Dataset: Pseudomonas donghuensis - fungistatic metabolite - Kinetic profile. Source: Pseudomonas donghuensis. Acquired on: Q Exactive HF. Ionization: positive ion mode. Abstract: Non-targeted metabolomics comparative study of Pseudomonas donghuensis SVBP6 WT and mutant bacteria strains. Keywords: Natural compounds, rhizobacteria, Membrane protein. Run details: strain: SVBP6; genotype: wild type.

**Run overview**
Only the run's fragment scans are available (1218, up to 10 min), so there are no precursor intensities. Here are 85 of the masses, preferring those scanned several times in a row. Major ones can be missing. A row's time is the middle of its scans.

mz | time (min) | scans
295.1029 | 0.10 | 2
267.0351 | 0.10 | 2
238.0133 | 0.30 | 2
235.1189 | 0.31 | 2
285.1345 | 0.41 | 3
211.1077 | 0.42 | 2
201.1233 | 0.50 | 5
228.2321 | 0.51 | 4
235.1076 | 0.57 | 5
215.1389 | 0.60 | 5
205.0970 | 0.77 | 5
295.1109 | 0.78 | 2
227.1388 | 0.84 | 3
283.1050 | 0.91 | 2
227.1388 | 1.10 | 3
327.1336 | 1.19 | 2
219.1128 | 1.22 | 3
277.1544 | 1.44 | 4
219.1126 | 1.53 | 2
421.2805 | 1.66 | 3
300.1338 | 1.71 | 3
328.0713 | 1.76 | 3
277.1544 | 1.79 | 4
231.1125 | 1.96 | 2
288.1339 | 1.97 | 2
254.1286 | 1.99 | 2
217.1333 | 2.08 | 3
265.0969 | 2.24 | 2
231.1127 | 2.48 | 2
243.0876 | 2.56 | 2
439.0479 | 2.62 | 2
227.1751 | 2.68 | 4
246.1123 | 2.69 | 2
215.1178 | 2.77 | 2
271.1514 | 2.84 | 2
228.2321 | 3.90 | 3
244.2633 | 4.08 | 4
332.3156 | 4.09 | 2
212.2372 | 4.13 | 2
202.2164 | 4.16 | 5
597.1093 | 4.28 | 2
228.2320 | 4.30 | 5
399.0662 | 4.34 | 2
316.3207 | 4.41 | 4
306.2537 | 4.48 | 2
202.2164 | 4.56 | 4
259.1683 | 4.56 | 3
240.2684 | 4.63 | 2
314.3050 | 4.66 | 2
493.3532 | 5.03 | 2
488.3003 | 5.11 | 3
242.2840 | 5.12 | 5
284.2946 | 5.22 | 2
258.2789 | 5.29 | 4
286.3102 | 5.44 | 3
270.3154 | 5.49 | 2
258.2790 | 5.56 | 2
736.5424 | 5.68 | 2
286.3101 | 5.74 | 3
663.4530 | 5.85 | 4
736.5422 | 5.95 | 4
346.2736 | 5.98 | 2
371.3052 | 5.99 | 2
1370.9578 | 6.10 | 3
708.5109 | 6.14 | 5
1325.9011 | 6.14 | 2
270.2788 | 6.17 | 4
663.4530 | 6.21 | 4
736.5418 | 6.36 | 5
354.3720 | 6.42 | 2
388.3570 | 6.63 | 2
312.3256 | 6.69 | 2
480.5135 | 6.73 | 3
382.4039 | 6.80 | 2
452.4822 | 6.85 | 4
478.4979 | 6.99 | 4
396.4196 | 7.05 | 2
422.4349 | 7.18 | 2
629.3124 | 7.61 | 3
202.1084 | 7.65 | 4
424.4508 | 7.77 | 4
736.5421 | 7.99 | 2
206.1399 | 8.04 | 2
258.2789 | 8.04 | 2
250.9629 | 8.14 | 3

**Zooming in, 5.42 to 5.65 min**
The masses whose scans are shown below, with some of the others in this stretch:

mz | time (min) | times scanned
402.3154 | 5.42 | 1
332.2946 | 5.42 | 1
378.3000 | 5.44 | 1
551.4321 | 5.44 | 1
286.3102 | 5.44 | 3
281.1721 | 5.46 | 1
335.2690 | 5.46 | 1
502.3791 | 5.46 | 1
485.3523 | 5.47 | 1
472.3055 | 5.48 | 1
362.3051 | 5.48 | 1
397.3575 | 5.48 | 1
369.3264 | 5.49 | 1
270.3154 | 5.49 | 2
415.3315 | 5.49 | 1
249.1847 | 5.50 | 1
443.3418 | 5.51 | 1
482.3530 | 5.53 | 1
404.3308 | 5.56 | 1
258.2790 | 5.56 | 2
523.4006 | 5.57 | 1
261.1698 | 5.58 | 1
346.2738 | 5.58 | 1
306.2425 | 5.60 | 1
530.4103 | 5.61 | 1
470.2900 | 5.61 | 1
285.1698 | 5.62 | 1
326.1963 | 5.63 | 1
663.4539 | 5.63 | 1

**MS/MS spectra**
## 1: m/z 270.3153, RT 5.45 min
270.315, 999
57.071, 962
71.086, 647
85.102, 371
Ion formula C18H40N+; adduct and structure open. Confidence 1.00. Likely class: Organonitrogen compounds.
Fragment ions:
  57.071 C4H9+
  71.086 C5H11+ (C13H29N lost)
  85.102 C6H13+ (C12H27N lost)
  270.315 C18H40N+ (precursor)

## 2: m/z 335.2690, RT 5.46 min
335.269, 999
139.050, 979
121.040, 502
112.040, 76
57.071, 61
Ion C20H35N2O2+, likely [M+H]+ of C20H34N2O2; structure open. Confidence 0.91. Likely class: Pyridines and derivatives.
Fragment ions:
  57.071 C4H9+
  112.040 C5H6NO2+
  121.040 C6H5N2O+
  139.050 C6H7N2O2+ (C14H28 lost)
  335.269 C20H35N2O2+ (precursor)

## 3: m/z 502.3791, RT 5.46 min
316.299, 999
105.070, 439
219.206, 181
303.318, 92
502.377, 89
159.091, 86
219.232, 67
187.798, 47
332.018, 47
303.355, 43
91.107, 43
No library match. Candidate ion formulas, none certain: C33H48N3O+, score 0.23. By mass alone: 159.091 C10H11N2+, 105.070 C8H9+.

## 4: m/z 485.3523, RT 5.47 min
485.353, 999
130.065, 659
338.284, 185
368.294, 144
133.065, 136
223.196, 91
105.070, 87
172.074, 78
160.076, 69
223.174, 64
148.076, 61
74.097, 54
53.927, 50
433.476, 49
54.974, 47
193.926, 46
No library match. Candidate ion formulas, none certain: C33H45N2O+, score 0.71. Top candidate: [M+H]+ of C33H44N2O. Assuming C33H45N2O+: assigned product ions: 368.294 C25H38NO+, 338.284 C24H36N+, 160.076 C10H10NO+, 148.076 C9H10NO+, 133.065 C9H9O+, 130.065 C9H8N+, 105.070 C8H9+, 74.097 C4H12N+.

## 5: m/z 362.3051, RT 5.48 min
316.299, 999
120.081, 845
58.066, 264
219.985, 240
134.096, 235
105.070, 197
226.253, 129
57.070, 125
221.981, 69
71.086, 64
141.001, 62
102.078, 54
Ion formula C23H40NO2+; adduct and structure open. Confidence 1.00.
Fragment ions:
  57.070 C4H9+
  58.066 C3H8N+
  71.086 C5H11+
  105.070 C8H9+
  120.081 C8H10N+
  134.096 C9H12N+
  226.253 C15H32N+ (C8H8O2 lost)
  316.299 C22H38N+ (CH2O2 lost)

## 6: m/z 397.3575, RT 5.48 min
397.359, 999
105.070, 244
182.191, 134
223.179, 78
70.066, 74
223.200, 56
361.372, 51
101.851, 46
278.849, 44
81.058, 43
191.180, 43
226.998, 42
Best ion formula, uncertain: C27H45N2+. Confidence 0.83.
Fragment ions:
  70.066 C4H8N+
  105.070 C8H9+
  182.191 C12H24N+
  191.180 C14H23+
  397.359 C27H45N2+ (precursor)

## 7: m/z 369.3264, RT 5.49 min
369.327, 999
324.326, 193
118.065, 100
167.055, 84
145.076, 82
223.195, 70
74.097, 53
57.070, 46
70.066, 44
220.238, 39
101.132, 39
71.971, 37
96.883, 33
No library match. Formula: undetermined. By mass alone: 145.076 C9H9N2+, 118.065 C8H8N+, 70.066 C4H8N+.

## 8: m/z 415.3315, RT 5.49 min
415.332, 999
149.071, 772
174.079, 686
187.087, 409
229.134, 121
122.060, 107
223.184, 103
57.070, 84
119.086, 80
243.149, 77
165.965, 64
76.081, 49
Best ion formula, uncertain: C26H43N2O2+. Confidence 0.52.
Fragment ions:
  57.070 C4H9+
  119.086 C9H11+
  122.060 C7H8NO+
  149.071 C8H9N2O+
  174.079 C10H10N2O+•
  187.087 C11H11N2O+
  229.134 C14H17N2O+ (C12H26O lost)
  243.149 C15H19N2O+ (C11H24O lost)
  415.332 C26H43N2O2+ (precursor)

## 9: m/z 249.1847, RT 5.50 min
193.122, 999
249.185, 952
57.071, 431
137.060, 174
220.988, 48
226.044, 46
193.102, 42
[M+H]+ of C16H24O2, probably 3',5'-Bis(tert-butyl)-4'-hydroxyacetophenone, CC(=O)c1cc(C(C)(C)C)c(O)c(C(C)(C)C)c1. Confidence 0.75.
Ranked candidates for C16H24O2 [M+H]+:
  75% 3',5'-Bis(tert-butyl)-4'-hydroxyacetophenone, CC(=O)c1cc(C(C)(C)C)c(O)c(C(C)(C)C)c1
  3% 1-(3,5-ditert-butyl-2-hydroxyphenyl)ethanone, CC(=O)c1cc(C(C)(C)C)cc(C(C)(C)C)c1O
  3% 7-tert-butyl-2,2,8-trimethyl-3,4-dihydrochromen-6-ol, Cc1c2c(cc(O)c1C(C)(C)C)CCC(C)(C)O2
  19% something else
Fragment ions:
  57.071 C4H9+ (piece *C(C)(C)C)
  137.060 C8H9O2+ (C8H16 lost)
  193.122 C12H17O2+ (piece *c1cc(C(C)=O)cc(C(C)(C)C)c1O)
  249.185 C16H25O2+ (precursor)

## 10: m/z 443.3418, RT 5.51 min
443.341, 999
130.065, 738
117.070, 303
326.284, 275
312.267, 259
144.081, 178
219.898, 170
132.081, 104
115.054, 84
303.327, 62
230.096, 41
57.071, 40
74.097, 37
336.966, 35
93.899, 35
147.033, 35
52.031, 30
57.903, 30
Ion C31H43N2+, likely [M+H]+ of C31H42N2; structure open. Confidence 0.79. Likely class: Indoles and derivatives.
Ranked candidates for C31H42N2 [M+H]+:
  10% CCCCCCCCCCCCC(Cc1c[nH]c2ccccc12)Cc1c[nH]c2ccccc12 (in silico)
  90% something else
Fragment ions:
  57.071 C4H9+
  74.097 C4H12N+
  115.054 C9H7+
  117.070 C9H9+
  130.065 C9H8N+
  132.081 C9H10N+
  144.081 C10H10N+
  230.096 C17H12N+
  326.284 C23H36N+ (C8H7N lost)
  443.341 C31H43N2+ (precursor)

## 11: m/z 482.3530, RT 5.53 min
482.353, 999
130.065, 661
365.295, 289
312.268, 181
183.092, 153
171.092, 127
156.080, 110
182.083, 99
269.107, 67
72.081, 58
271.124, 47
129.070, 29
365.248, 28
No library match. Candidate ion formulas, none certain: C33H44N3+, score 0.08. By mass alone: 171.092 C11H11N2+, 156.080 C11H10N+, 130.065 C9H8N+, 72.081 C4H10N+.

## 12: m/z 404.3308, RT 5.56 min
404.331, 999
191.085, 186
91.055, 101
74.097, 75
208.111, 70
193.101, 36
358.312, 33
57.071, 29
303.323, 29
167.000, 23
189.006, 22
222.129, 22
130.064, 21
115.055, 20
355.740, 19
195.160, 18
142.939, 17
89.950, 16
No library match. Candidate ion formulas, none certain: C29H42N+, score 0.60. Assuming C29H42N+: fragment formulas: 208.111 C15H14N+, 193.101 C15H13+, 191.085 C15H11+, 115.055 C9H7+, 91.055 C7H7+, 74.097 C4H12N+, 57.071 C4H9+.

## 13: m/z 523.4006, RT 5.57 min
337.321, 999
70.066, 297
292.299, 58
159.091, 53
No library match. Candidate ion formulas, none certain: C32H51N4O2+, score 0.11. By mass alone: 159.091 C10H11N2+.

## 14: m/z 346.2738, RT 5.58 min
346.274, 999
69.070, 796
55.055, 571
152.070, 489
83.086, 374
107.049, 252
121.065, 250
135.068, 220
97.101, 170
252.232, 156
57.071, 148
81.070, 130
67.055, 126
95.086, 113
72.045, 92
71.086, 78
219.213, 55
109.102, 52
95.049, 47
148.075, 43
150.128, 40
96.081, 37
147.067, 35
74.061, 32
Ion formula C22H36NO2+; adduct and structure open. Confidence 0.97.
Fragment ions:
  55.055 C4H7+
  57.071 C4H9+
  67.055 C5H7+
  69.070 C5H9+
  71.086 C5H11+
  72.045 C3H6NO+
  74.061 C3H8NO+
  81.070 C6H9+
  83.086 C6H11+
  95.049 C6H7O+
  95.086 C7H11+
  96.081 C6H10N+
  97.101 C7H13+
  107.049 C7H7O+
  109.102 C8H13+
  121.065 C8H9O+
  135.068 C8H9NO+•
  148.075 C9H10NO+ (C13H26O lost)
  150.128 C10H16N+ (C12H20O2 lost)
  152.070 C8H10NO2+ (C14H26 lost)
  252.232 C16H30NO+ (C6H6O lost)
  346.274 C22H36NO2+ (precursor)

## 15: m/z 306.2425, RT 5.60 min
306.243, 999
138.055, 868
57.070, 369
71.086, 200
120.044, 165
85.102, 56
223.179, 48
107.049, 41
Ion formula C19H32NO2+; adduct and structure open. Confidence 1.00.
Fragment ions:
  57.070 C4H9+
  71.086 C5H11+
  85.102 C6H13+
  107.049 C7H7O+ (C12H25NO lost)
  120.044 C7H6NO+ (C12H26O lost)
  138.055 C7H8NO2+ (C12H24 lost)
  306.243 C19H32NO2+ (precursor)

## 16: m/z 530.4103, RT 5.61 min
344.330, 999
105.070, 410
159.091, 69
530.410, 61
Best ion formula, uncertain: C35H52N3O+. Confidence 0.62.
Fragment ions:
  105.070 C8H9+
  159.091 C10H11N2+
  344.330 C24H42N+ (C11H10N2O lost)
  530.410 C35H52N3O+ (precursor)

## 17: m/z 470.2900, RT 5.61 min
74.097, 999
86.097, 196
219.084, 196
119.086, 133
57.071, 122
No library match. Candidate ion formulas, none certain: C28H40NO5+, score 0.65. Top candidate: [M+H]+ of C28H39NO5. Assuming C28H40NO5+: peaks explained: 119.086 C9H11+, 86.097 C5H12N+, 74.097 C4H12N+, 57.071 C4H9+.

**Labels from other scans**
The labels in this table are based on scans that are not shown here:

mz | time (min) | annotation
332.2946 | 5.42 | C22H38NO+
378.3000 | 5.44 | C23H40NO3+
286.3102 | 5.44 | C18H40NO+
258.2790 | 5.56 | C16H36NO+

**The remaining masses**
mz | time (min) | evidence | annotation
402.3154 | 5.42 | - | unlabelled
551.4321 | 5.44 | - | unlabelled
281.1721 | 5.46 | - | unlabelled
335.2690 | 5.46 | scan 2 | probably C20H34N2O2 [M+H]+
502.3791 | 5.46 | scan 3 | unlabelled
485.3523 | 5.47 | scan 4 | unlabelled
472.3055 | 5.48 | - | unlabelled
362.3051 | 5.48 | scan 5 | C23H40NO2+
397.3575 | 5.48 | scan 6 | tentatively C27H45N2+
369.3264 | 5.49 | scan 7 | unlabelled
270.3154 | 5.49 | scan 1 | C18H40N+
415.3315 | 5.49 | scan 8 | tentatively C26H43N2O2+
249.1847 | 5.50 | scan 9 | likely 3',5'-Bis(tert-butyl)-4'-hydroxyacetophenone, C16H24O2 [M+H]+, usually a lab contaminant
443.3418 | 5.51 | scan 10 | probably C31H42N2 [M+H]+
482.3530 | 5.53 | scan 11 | unlabelled
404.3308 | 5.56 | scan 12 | unlabelled
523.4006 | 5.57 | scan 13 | unlabelled
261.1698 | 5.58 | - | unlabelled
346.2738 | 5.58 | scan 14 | C22H36NO2+
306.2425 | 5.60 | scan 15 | C19H32NO2+
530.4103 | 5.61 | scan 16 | tentatively C35H52N3O+
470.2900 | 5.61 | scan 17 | unlabelled
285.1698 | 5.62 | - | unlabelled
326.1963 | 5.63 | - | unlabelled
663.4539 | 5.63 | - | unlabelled